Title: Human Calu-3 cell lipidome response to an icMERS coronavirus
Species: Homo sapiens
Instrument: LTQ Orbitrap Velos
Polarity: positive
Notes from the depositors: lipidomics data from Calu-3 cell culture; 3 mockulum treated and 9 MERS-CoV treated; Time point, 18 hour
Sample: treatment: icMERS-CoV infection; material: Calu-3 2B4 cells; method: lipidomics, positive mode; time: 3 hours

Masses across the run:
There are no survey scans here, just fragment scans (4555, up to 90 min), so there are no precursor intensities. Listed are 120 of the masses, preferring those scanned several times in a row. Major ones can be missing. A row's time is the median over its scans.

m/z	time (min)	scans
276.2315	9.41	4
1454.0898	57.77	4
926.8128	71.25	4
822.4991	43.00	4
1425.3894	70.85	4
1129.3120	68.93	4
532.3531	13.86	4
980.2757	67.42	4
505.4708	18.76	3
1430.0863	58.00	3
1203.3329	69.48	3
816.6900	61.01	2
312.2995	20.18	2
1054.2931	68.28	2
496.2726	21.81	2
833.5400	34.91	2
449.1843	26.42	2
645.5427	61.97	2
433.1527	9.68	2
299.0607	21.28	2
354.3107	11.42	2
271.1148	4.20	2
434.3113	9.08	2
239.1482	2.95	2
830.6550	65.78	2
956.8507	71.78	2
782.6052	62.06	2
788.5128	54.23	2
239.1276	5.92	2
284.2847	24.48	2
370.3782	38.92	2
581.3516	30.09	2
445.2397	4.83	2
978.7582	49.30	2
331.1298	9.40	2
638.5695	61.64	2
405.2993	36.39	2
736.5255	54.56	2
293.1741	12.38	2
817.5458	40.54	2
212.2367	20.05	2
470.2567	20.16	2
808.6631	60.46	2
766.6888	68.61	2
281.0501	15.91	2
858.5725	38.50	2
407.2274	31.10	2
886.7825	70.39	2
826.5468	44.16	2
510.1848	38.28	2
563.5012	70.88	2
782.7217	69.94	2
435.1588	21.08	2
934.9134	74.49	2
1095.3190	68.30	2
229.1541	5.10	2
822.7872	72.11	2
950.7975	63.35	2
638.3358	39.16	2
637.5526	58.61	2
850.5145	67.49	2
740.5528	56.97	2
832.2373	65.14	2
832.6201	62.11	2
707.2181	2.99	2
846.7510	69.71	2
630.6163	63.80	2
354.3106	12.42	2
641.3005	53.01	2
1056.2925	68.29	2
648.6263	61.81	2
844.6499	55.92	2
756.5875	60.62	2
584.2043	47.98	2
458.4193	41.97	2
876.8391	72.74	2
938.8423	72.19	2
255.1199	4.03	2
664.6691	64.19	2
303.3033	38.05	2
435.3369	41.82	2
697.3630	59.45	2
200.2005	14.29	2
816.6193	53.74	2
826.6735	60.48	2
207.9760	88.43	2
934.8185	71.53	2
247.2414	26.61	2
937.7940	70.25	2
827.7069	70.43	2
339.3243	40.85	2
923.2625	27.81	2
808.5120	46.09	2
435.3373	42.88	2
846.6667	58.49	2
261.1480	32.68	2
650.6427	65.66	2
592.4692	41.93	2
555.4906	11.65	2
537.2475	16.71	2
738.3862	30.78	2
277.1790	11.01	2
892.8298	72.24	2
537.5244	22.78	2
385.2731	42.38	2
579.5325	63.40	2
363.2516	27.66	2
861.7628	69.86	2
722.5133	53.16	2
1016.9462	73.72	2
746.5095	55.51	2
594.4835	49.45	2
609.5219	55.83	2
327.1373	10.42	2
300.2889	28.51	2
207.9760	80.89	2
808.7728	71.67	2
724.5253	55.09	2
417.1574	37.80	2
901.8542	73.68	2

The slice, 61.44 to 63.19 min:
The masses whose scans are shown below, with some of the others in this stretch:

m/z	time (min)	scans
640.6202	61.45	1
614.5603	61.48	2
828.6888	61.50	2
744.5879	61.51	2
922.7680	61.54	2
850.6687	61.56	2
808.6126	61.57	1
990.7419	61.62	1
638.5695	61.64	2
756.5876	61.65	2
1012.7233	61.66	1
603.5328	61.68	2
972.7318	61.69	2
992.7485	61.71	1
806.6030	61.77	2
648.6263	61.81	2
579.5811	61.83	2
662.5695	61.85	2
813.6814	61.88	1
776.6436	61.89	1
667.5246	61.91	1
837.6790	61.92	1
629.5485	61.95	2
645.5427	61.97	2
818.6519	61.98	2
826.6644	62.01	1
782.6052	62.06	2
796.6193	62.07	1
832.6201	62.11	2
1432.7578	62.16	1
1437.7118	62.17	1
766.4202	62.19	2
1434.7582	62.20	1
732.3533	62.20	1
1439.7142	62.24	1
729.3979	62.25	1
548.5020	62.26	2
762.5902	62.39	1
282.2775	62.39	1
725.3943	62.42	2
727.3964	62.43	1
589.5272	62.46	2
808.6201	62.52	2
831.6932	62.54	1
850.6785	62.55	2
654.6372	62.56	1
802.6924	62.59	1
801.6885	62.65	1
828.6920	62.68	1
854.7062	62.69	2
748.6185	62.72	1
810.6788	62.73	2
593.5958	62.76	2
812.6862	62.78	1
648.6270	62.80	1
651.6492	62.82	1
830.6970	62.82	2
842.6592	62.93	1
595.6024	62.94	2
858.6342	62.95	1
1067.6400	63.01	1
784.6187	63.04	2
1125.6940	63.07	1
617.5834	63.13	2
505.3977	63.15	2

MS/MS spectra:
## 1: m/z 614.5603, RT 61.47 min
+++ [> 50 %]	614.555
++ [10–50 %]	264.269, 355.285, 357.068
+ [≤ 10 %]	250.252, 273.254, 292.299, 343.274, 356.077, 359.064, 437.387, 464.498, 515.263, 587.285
Reads as inorganic or metal-containing ion. A better scan would help confirm this.

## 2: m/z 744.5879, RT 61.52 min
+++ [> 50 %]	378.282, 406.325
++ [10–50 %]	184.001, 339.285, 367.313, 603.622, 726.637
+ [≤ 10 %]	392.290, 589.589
Ion formula probably C42H83NO7P+. A better scan would help confirm this.
Fragment ions:
  184.001 C3H7NO6P+

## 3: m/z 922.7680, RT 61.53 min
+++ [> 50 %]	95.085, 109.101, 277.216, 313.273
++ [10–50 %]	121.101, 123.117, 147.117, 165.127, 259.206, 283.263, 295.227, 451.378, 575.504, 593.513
Ion formula probably C55H104NO9+.
Fragment ions:
  593.513 C37H69O5+
  575.504 C37H67O4+
  451.378 C28H51O4+
  313.273 C19H37O3+
  295.227 C18H31O3+
  283.263 C18H35O2+
  277.216 C18H29O2+
  259.206 C18H27O+
  165.127 C11H17O+
  147.117 C11H15+
  123.117 C9H15+
  121.101 C9H13+
  109.101 C8H13+
  95.085 C7H11+

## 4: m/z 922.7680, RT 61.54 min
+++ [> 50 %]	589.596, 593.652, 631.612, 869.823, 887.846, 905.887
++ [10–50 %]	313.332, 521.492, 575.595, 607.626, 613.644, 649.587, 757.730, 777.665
Ion formula C55H104NO9+; adduct and structure open. A better scan would help confirm this.

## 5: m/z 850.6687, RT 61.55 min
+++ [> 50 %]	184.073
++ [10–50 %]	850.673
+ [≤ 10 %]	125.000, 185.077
Level 3: PC O-42:5 | C50H92NO7P | [M+H]+.
Fragment ions:
  850.673 C50H93NO7P+ (precursor)
  184.073 C5H15NO4P+
  125.000 C2H6O4P+

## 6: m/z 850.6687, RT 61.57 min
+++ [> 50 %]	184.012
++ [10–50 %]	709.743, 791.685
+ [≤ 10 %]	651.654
Tentatively the lipid PC 42:3 (C50H94NO8P, [M+H-H2O]+). A better scan would help confirm this.

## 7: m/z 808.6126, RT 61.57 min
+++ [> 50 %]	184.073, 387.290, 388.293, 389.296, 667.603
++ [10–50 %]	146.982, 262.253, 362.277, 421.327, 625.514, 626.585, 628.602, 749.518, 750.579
No formula scored well. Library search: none.

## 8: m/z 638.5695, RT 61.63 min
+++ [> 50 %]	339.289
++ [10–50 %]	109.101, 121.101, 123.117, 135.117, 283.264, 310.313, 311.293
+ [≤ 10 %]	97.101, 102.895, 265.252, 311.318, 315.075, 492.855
Likely formula C39H72O5 ([M+NH4]+, ion C39H76NO5+). Likely class: Glycerolipids.
Fragment ions:
  339.289 C21H39O3+
  283.264 C18H35O2+
  265.252 C18H33O+
  135.117 C10H15+
  123.117 C9H15+
  121.101 C9H13+
  109.101 C8H13+
  97.101 C7H13+

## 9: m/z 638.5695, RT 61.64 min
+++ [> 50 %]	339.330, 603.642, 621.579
Ion formula C39H76NO5+; adduct and structure open. A better scan would help confirm this. Some main peaks are unassigned, so the spectrum may be mixed.

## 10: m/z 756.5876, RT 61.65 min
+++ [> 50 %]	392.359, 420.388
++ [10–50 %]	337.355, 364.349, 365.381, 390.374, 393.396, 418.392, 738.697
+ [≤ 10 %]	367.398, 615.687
Ion formula C43H83NO7P+; adduct and structure open. A better scan would help confirm this.

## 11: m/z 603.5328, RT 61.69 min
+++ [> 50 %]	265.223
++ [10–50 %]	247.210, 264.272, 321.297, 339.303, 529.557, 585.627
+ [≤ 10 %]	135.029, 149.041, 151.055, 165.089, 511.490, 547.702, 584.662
Ion formula probably C39H71O4+.

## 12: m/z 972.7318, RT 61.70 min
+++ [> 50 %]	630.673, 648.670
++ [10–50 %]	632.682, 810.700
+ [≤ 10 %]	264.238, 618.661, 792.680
Ion formula C54H102NO13+; adduct and structure open. A better scan would help confirm this.

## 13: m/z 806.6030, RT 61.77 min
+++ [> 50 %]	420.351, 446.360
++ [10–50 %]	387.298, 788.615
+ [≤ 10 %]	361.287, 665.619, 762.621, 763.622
Ion formula C47H85NO7P+; adduct and structure open. A better scan would help confirm this.

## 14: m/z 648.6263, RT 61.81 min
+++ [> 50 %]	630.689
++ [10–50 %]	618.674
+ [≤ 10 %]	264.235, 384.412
Ion formula C42H82NO3+; adduct and structure open. A better scan would help confirm this. Some main peaks are unassigned, so the spectrum may be mixed.

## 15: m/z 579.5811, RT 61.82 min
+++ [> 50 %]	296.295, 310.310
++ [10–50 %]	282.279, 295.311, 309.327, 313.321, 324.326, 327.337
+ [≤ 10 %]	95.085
Likely N-[2-(heptadecanoylamino)ethyl]octadecanamide, CCCCCCCCCCCCCCCCCC(=O)NCCNC(=O)CCCCCCCCCCCCCCCC or a close isomer (C37H74N2O2, [M+H]+). Likely class: Fatty Acyls.
Fragment ions:
  327.337 C20H43N2O+
  324.326 C21H42NO+
  313.321 C19H41N2O+
  310.310 C20H40NO+
  309.327 C20H41N2+
  296.295 C19H38NO+
  295.311 C19H39N2+
  282.279 C18H36NO+
  95.085 C7H11+

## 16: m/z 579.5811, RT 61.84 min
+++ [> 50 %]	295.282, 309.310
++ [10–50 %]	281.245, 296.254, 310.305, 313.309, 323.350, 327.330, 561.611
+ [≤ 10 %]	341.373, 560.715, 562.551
Ion formula C37H75N2O2+; adduct and structure open. A better scan would help confirm this. Some main peaks are unassigned, so the spectrum may be mixed.

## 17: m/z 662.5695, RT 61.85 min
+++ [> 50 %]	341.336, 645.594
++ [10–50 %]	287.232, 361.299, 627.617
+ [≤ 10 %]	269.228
Ion formula probably C41H76NO5+. A better scan would help confirm this. Some main peaks are unassigned, so the spectrum may be mixed.

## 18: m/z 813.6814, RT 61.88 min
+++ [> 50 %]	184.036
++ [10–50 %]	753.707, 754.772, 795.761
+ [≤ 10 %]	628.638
Likely formula C47H93N2O6P ([M+H]+, ion C47H94N2O6P+). Likely class: Sphingolipids. A better scan would help confirm this.
Fragment ions:
  628.638 C43H82NO+ (C4H12NO5P lost)
  184.036 C4H11NO5P+

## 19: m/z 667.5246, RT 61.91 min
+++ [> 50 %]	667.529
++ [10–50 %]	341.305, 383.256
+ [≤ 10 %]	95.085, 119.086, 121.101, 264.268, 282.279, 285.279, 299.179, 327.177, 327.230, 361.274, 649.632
Ion formula probably C41H72NaO5+.
Fragment ions:
  667.529 C41H72NaO5+ (precursor)
  383.256 C23H36NaO3+
  361.274 C23H37O3+
  341.305 C21H41O3+
  327.230 C20H32NaO2+
  285.279 C18H37O2+
  121.101 C9H13+
  119.086 C9H11+
  95.085 C7H11+

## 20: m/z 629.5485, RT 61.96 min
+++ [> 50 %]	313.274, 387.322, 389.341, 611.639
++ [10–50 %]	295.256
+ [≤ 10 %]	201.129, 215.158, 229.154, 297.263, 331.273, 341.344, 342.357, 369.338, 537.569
Ion formula C41H73O4+; adduct and structure open. A better scan would help confirm this.

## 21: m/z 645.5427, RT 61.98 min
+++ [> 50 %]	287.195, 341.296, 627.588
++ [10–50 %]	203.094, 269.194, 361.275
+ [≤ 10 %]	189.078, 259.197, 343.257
Ion formula probably C41H73O5+. Some main peaks are unassigned, so the spectrum may be mixed.

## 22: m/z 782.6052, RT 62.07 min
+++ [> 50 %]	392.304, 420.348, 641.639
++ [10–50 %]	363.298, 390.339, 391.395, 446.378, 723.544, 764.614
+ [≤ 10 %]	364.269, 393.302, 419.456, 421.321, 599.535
Ion formula probably C45H85NO7P+. A better scan would help confirm this.
Fragment ions:
  420.348 C26H46NO3+
  391.395 C27H51O+

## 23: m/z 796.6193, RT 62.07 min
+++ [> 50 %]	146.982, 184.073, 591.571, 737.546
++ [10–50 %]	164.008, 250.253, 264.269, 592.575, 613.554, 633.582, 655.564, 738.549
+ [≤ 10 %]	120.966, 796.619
Ion formula probably C44H88NNaO7P+. Likely class: Glycerophospholipids.
Fragment ions:
  796.619 C44H88NNaO7P+ (precursor)
  737.546 C41H79NaO7P+ (C3H9N lost)
  264.269 C18H34N+
  250.253 C17H32N+
  164.008 C2H8NNaO4P+
  146.982 C2H5NaO4P+

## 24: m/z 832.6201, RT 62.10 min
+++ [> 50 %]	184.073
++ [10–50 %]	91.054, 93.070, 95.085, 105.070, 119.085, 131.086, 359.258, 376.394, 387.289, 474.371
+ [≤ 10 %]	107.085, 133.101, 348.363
Ion formula probably C49H87NO7P+.
Fragment ions:
  474.371 C26H53NO4P+
  387.289 C25H39O3+
  376.394 C26H50N+
  359.258 C23H35O3+
  348.363 C24H46N+
  184.073 C5H15NO4P+
  133.101 C10H13+
  131.086 C10H11+
  119.085 C9H11+
  107.085 C8H11+
  105.070 C8H9+
  95.085 C7H11+
  93.070 C7H9+
  91.054 C7H7+

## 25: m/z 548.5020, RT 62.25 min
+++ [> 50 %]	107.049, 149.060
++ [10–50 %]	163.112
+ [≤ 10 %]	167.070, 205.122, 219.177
Likely Irganox 1076, CCCCCCCCCCCCCCCCCCOC(=O)CCc1cc(C(C)(C)C)c(O)c(C(C)(C)C)c1 or a close isomer (C35H62O3, [M+NH4]+). Likely class: Fatty Acyls.
Fragment ions:
  205.122 C13H17O2+
  167.070 C9H11O3+
  163.112 C11H15O+
  149.060 C9H9O2+
  107.049 C7H7O+

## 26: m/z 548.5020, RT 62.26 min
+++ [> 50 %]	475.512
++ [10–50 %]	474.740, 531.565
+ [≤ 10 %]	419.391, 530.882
Reads as inorganic or metal-containing ion.

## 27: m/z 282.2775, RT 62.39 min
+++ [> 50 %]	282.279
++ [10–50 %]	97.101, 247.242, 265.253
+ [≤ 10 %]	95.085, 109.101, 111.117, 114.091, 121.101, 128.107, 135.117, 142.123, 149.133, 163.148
Tentatively the lipid FA 18:1 amide (C18H35NO, [M+H]+).
Fragment ions:
  282.279 C18H36NO+ (precursor)
  265.253 C18H33O+ (NH3 lost)
  247.242 C18H31+ (H2O + NH3 lost)
  149.133 C11H17+
  142.123 C8H16NO+ (C10H20 lost)
  135.117 C10H15+
  128.107 C7H14NO+ (C11H22 lost)
  121.101 C9H13+
  114.091 C6H12NO+ (C12H24 lost)
  111.117 C8H15+ (C10H21NO lost)
  109.101 C8H13+ (C10H23NO lost)
  97.101 C7H13+ (C11H23NO lost)
  95.085 C7H11+ (C11H25NO lost)

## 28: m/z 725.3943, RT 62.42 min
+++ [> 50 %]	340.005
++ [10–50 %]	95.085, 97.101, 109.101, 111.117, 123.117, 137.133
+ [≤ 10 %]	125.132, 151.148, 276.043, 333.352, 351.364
Low-mass fragments fit 151.148 C11H19+, 137.133 C10H17+, 125.132 C9H17+, 123.117 C9H15+, 111.117 C8H15+, 109.101 C8H13+, 97.101 C7H13+, 95.085 C7H11+. No formula scored well. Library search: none.

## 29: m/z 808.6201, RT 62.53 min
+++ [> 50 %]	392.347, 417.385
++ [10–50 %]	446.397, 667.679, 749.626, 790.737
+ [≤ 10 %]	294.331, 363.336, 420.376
Ion formula C47H87NO7P+; adduct and structure open. A better scan would help confirm this.

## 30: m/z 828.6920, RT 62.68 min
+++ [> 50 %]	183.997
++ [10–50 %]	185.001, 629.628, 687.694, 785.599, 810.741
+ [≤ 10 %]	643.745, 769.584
Ion formula probably C48H94NO9+. A better scan would help confirm this. Some main peaks are unassigned, so the spectrum may be mixed.

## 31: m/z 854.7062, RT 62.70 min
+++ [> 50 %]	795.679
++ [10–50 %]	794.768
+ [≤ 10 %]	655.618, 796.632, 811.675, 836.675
Ion formula probably C47H98N3NaO6P+. Another ion of the same compound would help confirm this.

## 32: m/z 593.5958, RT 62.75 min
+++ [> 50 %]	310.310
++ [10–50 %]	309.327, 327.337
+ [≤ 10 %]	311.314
Likely CCCCCCCCCCCCCCCCCC(=O)NCCNC(=O)CCCCCCCCCCCCCCCCC or a close isomer (C38H76N2O2, [M+H]+). Likely class: Fatty Acyls.
Fragment ions:
  327.337 C20H43N2O+
  310.310 C20H40NO+
  309.327 C20H41N2+

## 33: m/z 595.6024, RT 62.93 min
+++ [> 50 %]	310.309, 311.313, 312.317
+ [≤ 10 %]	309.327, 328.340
Ion formula probably C38H77N2O2+. The selected precursor is its M+2 isotope peak.

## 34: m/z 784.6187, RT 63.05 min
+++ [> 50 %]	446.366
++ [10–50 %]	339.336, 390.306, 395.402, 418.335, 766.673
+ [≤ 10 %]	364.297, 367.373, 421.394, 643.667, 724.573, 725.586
Ion formula probably C45H87NO7P+. A better scan would help confirm this.
Fragment ions:
  725.586 C43H82O6P+ (C2H5NO lost)
  364.297 C19H43NO3P+

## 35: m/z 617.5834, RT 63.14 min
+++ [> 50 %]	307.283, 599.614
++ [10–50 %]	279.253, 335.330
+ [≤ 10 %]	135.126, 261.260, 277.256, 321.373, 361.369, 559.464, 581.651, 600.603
Ion formula probably C41H77O3+. A better scan would help confirm this.

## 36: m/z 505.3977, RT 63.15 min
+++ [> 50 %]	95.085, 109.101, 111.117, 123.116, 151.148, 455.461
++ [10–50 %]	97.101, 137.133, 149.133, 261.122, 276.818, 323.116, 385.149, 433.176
Ion formula probably C30H53N2O4+. A better scan would help confirm this.
Fragment ions:
  261.122 C14H17N2O3+
  151.148 C11H19+
  149.133 C11H17+
  137.133 C10H17+
  123.116 C9H15+
  111.117 C8H15+
  109.101 C8H13+
  97.101 C7H13+
  95.085 C7H11+

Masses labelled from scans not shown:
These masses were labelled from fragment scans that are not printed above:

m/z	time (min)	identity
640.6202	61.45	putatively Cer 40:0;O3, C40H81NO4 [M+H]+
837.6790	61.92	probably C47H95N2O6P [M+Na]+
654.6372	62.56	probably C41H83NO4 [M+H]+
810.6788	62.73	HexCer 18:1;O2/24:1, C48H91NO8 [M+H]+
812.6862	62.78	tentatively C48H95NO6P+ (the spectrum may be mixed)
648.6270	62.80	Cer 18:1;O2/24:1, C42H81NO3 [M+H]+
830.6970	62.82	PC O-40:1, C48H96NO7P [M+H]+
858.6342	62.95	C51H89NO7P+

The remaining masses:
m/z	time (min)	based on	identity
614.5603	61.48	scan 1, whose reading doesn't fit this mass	unknown
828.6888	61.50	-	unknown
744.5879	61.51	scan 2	tentatively C42H83NO7P+
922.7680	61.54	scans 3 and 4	tentatively C55H104NO9+
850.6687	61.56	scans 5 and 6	PC O-42:5, C50H92NO7P [M+H]+
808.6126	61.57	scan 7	unknown
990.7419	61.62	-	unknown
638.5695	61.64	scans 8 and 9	probably C39H72O5 [M+NH4]+
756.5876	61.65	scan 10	probably C43H83NO7P+
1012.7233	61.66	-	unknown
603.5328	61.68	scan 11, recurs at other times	tentatively C39H71O4+ (perhaps background, or a peak's tail)
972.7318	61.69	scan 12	probably C54H102NO13+
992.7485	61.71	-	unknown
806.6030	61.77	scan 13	probably C47H85NO7P+
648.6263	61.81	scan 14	probably C42H82NO3+ (the spectrum may be mixed)
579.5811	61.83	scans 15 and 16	likely N-[2-(heptadecanoylamino)ethyl]octadecanamide or an isomer, C37H74N2O2 [M+H]+, usually a lab contaminant
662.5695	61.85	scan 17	tentatively C41H76NO5+ (the spectrum may be mixed)
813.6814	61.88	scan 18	probably C47H93N2O6P [M+H]+
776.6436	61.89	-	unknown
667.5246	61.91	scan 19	tentatively C41H72NaO5+
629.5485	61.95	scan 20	probably C41H73O4+
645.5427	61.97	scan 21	tentatively C41H73O5+ (the spectrum may be mixed)
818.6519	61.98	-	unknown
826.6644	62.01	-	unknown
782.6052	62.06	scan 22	tentatively C45H85NO7P+
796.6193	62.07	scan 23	tentatively C44H88NNaO7P+
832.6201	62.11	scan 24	tentatively C49H87NO7P+
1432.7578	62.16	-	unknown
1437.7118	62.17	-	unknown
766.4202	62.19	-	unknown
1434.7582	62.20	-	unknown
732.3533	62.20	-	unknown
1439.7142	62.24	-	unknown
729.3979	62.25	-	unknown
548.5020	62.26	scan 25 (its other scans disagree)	likely Irganox 1076 or an isomer, C35H62O3 [M+NH4]+, usually a lab contaminant
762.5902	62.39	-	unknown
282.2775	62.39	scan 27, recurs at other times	tentatively FA 18:1 amide, C18H35NO [M+H]+, usually a lab contaminant (perhaps background, or a peak's tail)
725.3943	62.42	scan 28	unknown
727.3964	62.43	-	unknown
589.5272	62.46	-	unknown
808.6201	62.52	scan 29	probably C47H87NO7P+
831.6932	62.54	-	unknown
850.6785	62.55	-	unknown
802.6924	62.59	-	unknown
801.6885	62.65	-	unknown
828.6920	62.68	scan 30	tentatively C48H94NO9+ (the spectrum may be mixed)
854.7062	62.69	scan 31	tentatively C47H98N3NaO6P+
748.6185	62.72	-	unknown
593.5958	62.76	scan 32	likely CCCCCCCCCCCCCCCCCC(=O)NCCNC(=O)CCCCCCCCCCCCCCCCC or an isomer, C38H76N2O2 [M+H]+, usually a lab contaminant
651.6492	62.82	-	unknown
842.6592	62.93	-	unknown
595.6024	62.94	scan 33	perhaps an isotope peak of C38H77N2O2+
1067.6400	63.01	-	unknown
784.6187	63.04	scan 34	tentatively C45H87NO7P+
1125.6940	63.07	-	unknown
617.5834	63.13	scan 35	tentatively C41H77O3+
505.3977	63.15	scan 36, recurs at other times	tentatively C30H53N2O4+ (perhaps background, or a peak's tail)